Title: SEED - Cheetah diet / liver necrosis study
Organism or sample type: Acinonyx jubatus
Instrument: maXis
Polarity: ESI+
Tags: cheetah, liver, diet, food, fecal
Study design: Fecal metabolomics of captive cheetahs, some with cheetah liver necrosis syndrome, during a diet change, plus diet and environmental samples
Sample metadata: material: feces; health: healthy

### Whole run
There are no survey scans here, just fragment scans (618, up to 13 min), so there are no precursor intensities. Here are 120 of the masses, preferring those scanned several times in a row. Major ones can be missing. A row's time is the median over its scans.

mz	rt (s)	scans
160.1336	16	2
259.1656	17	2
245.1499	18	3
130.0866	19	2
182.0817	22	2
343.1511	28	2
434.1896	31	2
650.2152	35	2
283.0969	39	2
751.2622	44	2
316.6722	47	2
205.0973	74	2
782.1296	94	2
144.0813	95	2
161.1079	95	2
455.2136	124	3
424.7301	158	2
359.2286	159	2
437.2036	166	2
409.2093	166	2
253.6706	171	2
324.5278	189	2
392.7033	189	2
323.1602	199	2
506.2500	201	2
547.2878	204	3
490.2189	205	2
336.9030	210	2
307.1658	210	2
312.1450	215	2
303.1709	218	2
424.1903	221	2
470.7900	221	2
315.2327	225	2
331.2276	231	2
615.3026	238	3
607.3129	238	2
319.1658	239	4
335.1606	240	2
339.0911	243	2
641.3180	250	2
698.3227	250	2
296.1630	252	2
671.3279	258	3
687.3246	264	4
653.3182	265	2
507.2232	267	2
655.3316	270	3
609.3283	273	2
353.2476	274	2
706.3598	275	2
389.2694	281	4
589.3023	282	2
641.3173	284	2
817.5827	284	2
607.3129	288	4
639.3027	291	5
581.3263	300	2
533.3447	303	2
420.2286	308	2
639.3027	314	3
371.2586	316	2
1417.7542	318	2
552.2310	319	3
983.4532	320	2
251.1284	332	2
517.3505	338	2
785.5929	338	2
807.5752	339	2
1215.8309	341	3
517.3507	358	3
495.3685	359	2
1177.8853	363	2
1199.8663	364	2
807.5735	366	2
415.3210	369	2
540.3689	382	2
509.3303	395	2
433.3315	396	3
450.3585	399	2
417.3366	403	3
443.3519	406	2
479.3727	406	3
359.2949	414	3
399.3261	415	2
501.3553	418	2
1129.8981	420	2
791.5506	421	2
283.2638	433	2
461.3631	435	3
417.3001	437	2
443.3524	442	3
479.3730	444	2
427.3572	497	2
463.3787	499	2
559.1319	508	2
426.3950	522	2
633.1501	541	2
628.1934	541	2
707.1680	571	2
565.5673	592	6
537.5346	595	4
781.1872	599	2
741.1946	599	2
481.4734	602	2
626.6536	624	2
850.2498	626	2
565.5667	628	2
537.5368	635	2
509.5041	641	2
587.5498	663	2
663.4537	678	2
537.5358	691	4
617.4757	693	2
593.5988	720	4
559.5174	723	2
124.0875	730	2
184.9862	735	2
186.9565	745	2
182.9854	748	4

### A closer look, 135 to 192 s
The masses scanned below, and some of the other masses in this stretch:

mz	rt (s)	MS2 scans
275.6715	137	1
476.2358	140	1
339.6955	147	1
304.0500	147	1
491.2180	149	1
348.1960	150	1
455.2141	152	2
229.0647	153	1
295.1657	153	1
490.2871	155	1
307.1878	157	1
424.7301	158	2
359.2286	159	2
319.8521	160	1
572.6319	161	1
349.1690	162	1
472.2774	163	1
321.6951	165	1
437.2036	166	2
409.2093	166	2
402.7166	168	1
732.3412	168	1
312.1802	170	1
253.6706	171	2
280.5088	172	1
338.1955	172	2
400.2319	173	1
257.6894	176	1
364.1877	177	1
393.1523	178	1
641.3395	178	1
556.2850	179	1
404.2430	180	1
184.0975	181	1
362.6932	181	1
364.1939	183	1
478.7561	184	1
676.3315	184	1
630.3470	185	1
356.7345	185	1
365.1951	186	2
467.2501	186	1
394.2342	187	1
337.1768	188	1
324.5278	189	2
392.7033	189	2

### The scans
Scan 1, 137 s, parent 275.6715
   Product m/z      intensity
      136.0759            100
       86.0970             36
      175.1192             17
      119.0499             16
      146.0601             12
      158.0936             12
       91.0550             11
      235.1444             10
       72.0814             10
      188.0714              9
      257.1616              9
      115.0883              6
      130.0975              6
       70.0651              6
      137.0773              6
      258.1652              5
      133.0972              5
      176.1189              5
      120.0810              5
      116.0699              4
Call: By mass alone: 72.0814 C4H10N+, 70.0651 C4H8N+.

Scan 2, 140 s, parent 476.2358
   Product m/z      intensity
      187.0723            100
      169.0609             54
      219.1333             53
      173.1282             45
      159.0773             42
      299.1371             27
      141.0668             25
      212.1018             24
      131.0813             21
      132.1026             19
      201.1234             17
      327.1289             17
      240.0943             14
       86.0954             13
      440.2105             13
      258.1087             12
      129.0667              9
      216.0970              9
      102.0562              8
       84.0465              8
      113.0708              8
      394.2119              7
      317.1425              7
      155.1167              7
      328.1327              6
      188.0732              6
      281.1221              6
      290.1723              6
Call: Likely formula C19H33N5O9 ([M+H]+, ion C19H34N5O9+). (p = 0.98). Likely class: Carboxylic acids and derivatives.
Fragment ions: 102.0562: C4H8NO2+ | 113.0708: C5H9N2O+ | 129.0667: C5H9N2O2+ | 131.0813: C5H11N2O2+ | 132.1026: C6H14NO2+ | 141.0668: C6H9N2O2+ | 159.0773: C6H11N2O3+ | 169.0609: C7H9N2O3+ | 173.1282: C8H17N2O2+ | 187.0723: C7H11N2O4+ | 201.1234: C9H17N2O3+ | 240.0943: C5H14N5O6+ | 258.1087: C10H16N3O5+ | 290.1723: C12H24N3O5+

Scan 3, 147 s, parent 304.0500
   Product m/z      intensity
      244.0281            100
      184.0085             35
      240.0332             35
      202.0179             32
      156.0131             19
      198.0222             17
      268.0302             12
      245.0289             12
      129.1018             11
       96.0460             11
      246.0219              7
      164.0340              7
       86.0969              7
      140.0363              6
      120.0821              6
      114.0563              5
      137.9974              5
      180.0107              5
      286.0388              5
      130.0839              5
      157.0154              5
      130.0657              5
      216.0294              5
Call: Precursor loses 2 H2O to 268.0302. By mass alone: 86.0969 C5H12N+.

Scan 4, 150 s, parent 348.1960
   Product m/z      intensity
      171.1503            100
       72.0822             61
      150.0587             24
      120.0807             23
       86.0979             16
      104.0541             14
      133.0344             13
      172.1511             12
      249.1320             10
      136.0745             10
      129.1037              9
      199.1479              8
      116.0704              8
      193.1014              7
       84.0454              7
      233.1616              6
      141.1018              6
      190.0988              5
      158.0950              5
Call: By mass alone: 171.1503 C9H19N2O+, 120.0807 C8H10N+, 116.0704 C5H10NO2+, 84.0454 C4H6NO+. Possible markers: 120.0807 (phenylalanine immonium).

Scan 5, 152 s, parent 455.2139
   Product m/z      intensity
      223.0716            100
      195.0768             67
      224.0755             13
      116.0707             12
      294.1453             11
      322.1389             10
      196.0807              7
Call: Tentative composition C20H31N4O8+. The call may need more than this one scan. (p = 0.60).
Fragment ions: 116.0707: C5H10NO2+ | 195.0768: C9H11N2O3+ | 223.0716: C10H11N2O4+ | 294.1453: C14H20N3O4+

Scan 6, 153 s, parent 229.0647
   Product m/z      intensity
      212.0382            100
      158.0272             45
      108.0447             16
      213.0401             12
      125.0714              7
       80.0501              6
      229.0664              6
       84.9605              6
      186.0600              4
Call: Likely formula C9H12N2O3S ([M+H]+, ion C9H13N2O3S+). (p = 0.93).
Fragment ions: 80.0501: C5H6N+ | 108.0447: C6H6NO+ | 125.0714: C6H9N2O+ | 158.0272: C6H8NO2S+ | 212.0382: C9H10NO3S+ | 229.0664: C9H13N2O3S+ precursor

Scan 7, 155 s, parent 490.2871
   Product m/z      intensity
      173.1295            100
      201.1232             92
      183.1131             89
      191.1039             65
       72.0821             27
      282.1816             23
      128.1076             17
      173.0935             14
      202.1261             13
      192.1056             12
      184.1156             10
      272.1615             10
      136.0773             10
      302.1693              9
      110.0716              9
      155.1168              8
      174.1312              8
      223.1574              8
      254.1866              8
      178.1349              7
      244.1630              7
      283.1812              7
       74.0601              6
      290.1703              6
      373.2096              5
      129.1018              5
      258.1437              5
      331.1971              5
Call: Tentative composition C21H40N5O8+. (p = 0.83). Likely class: Carboxylic acids and derivatives.
Fragment ions: 74.0601: C3H8NO+ | 110.0716: C5H8N3+ | 128.1076: C7H14NO+ | 129.1018: C6H13N2O+ | 173.0935: C7H13N2O3+ | 173.1295: C8H17N2O2+ | 178.1349: C10H16N3+ | 183.1131: C9H15N2O2+ | 191.1039: C7H15N2O4+ | 201.1232: C9H17N2O3+ | 254.1866: C13H24N3O2+ | 272.1615: C12H22N3O4+ | 282.1816: C14H24N3O3+ | 283.1812: C18H23N2O+ | 302.1693: C8H24N5O7+ | 373.2096: C16H29N4O6+

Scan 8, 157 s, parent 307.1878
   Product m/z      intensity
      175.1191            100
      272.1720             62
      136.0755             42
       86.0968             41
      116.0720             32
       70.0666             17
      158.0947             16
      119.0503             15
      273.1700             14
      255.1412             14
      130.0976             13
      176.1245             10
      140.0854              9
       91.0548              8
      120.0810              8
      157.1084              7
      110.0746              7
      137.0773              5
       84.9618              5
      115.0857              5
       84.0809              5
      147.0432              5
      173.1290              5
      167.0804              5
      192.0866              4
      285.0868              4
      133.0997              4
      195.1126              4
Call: By mass alone: 157.1084 C6H13N4O+, 130.0976 C5H12N3O+, 120.0810 C8H10N+, 91.0548 C7H7+, 86.0968 C5H12N+, 84.0809 C5H10N+. Possible markers: 86.0968 (leucine or isoleucine immonium).

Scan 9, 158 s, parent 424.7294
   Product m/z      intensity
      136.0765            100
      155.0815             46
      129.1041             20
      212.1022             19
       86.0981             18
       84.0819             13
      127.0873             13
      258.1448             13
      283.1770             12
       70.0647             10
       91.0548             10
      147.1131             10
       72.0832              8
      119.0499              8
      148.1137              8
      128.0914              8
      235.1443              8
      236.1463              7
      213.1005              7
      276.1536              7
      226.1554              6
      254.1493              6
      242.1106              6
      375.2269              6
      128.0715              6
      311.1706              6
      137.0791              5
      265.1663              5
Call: By mass alone: 147.1131 C6H15N2O2+, 136.0765 C8H10NO+, 128.0715 C6H10NO2+, 127.0873 C6H11N2O+, 91.0548 C7H7+, 70.0647 C4H8N+. Possible markers: 136.0765 (tyrosine immonium).

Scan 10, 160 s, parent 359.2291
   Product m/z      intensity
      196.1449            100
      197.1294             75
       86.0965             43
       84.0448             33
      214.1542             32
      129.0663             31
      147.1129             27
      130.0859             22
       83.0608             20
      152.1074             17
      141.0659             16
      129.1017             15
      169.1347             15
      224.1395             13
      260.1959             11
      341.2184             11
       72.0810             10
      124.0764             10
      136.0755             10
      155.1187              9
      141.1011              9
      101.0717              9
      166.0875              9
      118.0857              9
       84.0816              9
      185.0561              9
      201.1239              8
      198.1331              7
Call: [M+H]+ of C16H30N4O5; a weak lead is Gln-Leu-Val, CC(C)CC(NC(=O)C(N)CCC(N)=O)C(=O)NC(C(=O)O)C(C)C or something close to it. (p = 0.51).
Possible structures for C16H30N4O5 [M+H]+ (probability): Gln-Leu-Val, CC(C)CC(NC(=O)C(N)CCC(N)=O)C(=O)NC(C(=O)O)C(C)C: 0.15 | Gln-Ile-Val, CCC(C)C(NC(=O)C(N)CCC(N)=O)C(=O)NC(C(=O)O)C(C)C: 0.04 | not listed: 0.81
Fragment ions: 72.0810: C4H10N+ | 83.0608: C4H7N2+ | 84.0448: C4H6NO+ | 84.0816: C5H10N+ | 86.0965: C5H12N+ | 101.0717: C4H9N2O+ | 124.0764: C7H10NO+ | 129.0663: C5H9N2O2+ | 129.1017: C6H13N2O+ | 130.0859: C6H12NO2+ | 136.0755: C8H10NO+ | 141.0659: C6H9N2O2+ | 147.1129: C6H15N2O2+ | 152.1074: C9H14NO+ | 155.1187: C8H15N2O+ | 166.0875: C9H12NO2+ | 169.1347: C9H17N2O+ | 185.0561: C7H9N2O4+ | 196.1449: C10H18N3O+ | 197.1294: C10H17N2O2+ | 201.1239: C9H17N2O3+ | 224.1395: C11H18N3O2+ | 341.2184: C16H29N4O4+

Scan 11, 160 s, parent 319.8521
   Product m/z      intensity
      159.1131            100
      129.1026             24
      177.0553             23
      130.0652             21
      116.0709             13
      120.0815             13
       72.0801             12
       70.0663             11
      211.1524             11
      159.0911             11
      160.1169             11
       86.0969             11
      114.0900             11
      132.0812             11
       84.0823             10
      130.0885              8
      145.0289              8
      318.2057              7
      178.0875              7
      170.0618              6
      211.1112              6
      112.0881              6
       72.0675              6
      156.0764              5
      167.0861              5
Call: By mass alone: 116.0709 C5H10NO2+, 86.0969 C5H12N+.

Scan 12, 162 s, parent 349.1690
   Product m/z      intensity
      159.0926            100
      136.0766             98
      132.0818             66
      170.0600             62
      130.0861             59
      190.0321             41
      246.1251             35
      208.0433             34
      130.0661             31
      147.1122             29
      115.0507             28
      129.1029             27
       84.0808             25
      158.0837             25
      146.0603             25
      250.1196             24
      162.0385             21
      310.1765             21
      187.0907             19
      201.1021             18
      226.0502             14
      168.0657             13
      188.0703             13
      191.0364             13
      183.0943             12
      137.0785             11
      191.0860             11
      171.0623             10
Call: Tentative formulas, best first: C17H25N4O2S+, score 0.11. By mass alone: 159.0926 C10H11N2+, 136.0766 C8H10NO+, 132.0818 C9H10N+, 130.0661 C9H8N+, 129.1029 C6H13N2O+, 115.0507 C4H7N2O2+, 84.0808 C5H10N+. Possible markers: 159.0926 (tryptophan immonium), 136.0766 (tyrosine immonium), 130.0661 (indole methylene).

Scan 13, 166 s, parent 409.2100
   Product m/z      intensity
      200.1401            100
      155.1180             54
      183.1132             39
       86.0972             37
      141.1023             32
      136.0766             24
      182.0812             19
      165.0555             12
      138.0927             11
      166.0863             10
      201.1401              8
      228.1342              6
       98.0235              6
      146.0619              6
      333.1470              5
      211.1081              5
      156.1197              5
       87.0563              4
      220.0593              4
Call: [M+H]+ of C19H28N4O6; a weak lead is Asn-Leu-Tyr, CC(C)CC(NC(=O)C(N)CC(N)=O)C(=O)NC(Cc1ccc(O)cc1)C(=O)O or something close to it. (p = 0.52).
Possible structures for C19H28N4O6 [M+H]+ (probability): Asn-Leu-Tyr, CC(C)CC(NC(=O)C(N)CC(N)=O)C(=O)NC(Cc1ccc(O)cc1)C(=O)O: 0.42 | Asn-Ile-Tyr, CCC(C)C(NC(=O)C(N)CC(N)=O)C(=O)NC(Cc1ccc(O)cc1)C(=O)O: 0.10 | not listed: 0.48
Fragment ions: 86.0972: C5H12N+ | 87.0563: C3H7N2O+ | 98.0235: C4H4NO2+ | 136.0766: C8H10NO+ | 138.0927: C8H12NO+ | 141.1023: C7H13N2O+ | 155.1180: C8H15N2O+ | 165.0555: C9H9O3+ | 166.0863: C9H12NO2+ | 182.0812: C9H12NO3+ | 183.1132: C9H15N2O2+ | 200.1401: C9H18N3O2+ | 201.1401: C13H17N2+ | 211.1081: C10H15N2O3+ | 228.1342: C10H18N3O3+ | 333.1470: C17H21N2O5+

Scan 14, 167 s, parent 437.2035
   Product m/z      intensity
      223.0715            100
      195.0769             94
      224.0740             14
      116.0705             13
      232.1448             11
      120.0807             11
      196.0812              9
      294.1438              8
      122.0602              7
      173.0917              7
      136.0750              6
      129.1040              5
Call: Tentative composition C20H29N4O7+. (p = 0.58).
Fragment ions: 116.0705: C5H10NO2+ | 120.0807: C8H10N+ | 122.0602: C7H8NO+ | 173.0917: C7H13N2O3+ | 195.0769: C9H11N2O3+ | 223.0715: C10H11N2O4+ | 232.1448: C13H18N3O+

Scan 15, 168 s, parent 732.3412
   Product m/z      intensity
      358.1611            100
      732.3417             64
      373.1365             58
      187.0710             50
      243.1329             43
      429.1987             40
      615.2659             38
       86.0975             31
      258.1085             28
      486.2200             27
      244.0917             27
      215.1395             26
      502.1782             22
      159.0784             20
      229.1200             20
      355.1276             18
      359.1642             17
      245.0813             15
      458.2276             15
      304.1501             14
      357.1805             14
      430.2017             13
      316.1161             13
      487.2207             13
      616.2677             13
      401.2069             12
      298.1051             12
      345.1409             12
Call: By mass alone: 86.0975 C5H12N+. Possible markers: 86.0975 (leucine or isoleucine immonium).

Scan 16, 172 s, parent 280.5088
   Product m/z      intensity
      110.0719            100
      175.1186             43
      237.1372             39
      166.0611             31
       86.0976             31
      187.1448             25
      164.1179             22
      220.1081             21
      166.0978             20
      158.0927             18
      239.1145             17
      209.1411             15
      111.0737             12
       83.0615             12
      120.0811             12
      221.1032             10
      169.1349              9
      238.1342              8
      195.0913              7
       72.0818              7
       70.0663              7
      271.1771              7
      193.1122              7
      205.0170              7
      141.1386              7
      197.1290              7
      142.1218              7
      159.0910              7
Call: No confident match or formula.

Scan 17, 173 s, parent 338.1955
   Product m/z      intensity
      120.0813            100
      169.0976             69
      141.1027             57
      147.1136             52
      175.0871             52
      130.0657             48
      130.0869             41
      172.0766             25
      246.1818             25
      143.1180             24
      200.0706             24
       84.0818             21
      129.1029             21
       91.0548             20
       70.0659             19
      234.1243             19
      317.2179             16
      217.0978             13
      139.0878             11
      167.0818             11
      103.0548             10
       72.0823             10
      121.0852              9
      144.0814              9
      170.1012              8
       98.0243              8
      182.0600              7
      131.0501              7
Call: By mass alone: 147.1136 C6H15N2O2+, 144.0814 C10H10N+, 141.1027 C7H13N2O+, 139.0878 C7H11N2O+, 130.0869 C6H12NO2+, 130.0657 C9H8N+, 129.1029 C6H13N2O+, 120.0813 C8H10N+, 103.0548 C8H7+, 98.0243 C4H4NO2+, 91.0548 C7H7+, 84.0818 C5H10N+, 70.0659 C4H8N+. Possible markers: 130.0657 (indole methylene), 120.0813 (phenylalanine immonium), 91.0548 (benzyl or tropylium).

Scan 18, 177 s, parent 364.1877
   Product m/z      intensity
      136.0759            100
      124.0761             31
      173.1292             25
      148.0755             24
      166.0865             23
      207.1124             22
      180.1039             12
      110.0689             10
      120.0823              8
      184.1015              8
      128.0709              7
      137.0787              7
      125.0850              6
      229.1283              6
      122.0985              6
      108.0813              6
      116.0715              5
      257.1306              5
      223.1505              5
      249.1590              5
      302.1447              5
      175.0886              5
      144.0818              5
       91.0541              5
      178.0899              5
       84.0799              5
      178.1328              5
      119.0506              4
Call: Tentative composition C18H26N3O5+. (p = 0.56).
Fragment ions: 91.0541: C7H7+ | 108.0813: C7H10N+ | 116.0715: C5H10NO2+ | 124.0761: C7H10NO+ | 128.0709: C6H10NO2+ | 136.0759: C8H10NO+ | 144.0818: C10H10N+ | 148.0755: C9H10NO+ | 166.0865: C9H12NO2+ | 173.1292: C8H17N2O2+ | 257.1306: C15H17N2O2+

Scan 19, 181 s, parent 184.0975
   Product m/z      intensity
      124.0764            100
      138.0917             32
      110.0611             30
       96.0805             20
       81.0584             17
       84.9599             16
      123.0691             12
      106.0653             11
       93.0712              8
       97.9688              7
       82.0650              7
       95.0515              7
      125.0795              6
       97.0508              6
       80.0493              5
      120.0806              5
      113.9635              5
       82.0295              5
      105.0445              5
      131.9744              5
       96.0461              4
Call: Likely formula C9H13NO3 ([M+H]+, ion C9H14NO3+). (p = 0.94).
Fragment ions: 80.0493: C5H6N+ | 82.0295: C4H4NO+ | 82.0650: C5H8N+ | 93.0712: C7H9+ | 96.0805: C6H10N+ | 106.0653: C7H8N+ | 110.0611: C6H8NO+ | 120.0806: C8H10N+ | 123.0691: C7H9NO+• | 124.0764: C7H10NO+ | 138.0917: C8H12NO+

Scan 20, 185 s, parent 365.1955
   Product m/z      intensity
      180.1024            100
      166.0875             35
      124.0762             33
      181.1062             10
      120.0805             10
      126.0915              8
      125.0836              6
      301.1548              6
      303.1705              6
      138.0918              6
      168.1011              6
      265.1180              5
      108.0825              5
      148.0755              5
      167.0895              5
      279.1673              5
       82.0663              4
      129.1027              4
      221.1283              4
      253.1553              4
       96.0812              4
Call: By mass alone: 166.0875 C9H12NO2+, 138.0918 C8H12NO+, 124.0762 C7H10NO+, 120.0805 C8H10N+.

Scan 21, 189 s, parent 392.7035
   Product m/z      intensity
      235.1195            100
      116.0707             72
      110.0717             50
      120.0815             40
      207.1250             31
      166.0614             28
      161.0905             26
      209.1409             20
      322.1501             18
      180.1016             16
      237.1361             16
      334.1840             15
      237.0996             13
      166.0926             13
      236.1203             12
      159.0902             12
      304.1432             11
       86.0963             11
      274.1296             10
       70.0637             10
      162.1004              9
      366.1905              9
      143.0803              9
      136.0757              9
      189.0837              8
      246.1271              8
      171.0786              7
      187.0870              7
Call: By mass alone: 120.0815 C8H10N+, 116.0707 C5H10NO2+, 110.0717 C5H8N3+, 86.0963 C5H12N+. Possible markers: 120.0815 (phenylalanine immonium), 110.0717 (histidine immonium).

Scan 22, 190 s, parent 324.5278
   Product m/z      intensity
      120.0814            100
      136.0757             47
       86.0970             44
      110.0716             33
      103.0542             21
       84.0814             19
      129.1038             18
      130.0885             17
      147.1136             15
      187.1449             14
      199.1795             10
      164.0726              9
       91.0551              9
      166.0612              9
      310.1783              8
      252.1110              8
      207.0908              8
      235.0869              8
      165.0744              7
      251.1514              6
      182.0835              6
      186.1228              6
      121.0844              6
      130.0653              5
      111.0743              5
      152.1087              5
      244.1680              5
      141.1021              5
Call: By mass alone: 120.0814 C8H10N+, 110.0716 C5H8N3+, 103.0542 C8H7+, 91.0551 C7H7+, 86.0970 C5H12N+, 84.0814 C5H10N+. Possible markers: 120.0814 (phenylalanine immonium), 110.0716 (histidine immonium), 86.0970 (leucine or isoleucine immonium).

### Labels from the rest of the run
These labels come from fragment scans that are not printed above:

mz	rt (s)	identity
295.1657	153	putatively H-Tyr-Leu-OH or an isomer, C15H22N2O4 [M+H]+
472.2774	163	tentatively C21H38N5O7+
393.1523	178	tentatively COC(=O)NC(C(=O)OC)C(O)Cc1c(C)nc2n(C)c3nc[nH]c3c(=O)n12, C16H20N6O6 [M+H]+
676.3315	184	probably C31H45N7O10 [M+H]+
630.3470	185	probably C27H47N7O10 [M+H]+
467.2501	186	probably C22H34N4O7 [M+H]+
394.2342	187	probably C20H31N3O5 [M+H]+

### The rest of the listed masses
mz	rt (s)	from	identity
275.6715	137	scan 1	unknown
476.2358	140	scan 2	probably C19H33N5O9 [M+H]+
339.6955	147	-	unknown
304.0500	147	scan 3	unknown
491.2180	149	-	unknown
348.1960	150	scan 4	unknown
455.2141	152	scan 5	tentatively C20H31N4O8+
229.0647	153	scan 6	probably C9H12N2O3S [M+H]+
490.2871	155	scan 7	tentatively C21H40N5O8+
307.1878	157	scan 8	unknown
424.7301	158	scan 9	unknown
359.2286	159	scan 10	tentatively Gln-Leu-Val or an isomer, C16H30N4O5 [M+H]+
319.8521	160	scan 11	unknown
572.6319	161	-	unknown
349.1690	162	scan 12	unknown
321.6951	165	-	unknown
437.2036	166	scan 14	tentatively C20H29N4O7+
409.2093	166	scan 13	tentatively Asn-Leu-Tyr or an isomer, C19H28N4O6 [M+H]+
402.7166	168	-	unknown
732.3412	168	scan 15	unknown
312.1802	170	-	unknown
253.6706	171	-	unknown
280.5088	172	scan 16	unknown
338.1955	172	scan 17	unknown
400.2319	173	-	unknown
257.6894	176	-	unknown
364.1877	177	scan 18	tentatively C18H26N3O5+
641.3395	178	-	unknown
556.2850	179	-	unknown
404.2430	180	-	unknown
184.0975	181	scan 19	probably C9H13NO3 [M+H]+
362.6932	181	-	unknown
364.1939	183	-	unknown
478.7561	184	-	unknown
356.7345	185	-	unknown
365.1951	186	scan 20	unknown
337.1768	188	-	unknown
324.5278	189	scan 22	unknown
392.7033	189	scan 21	unknown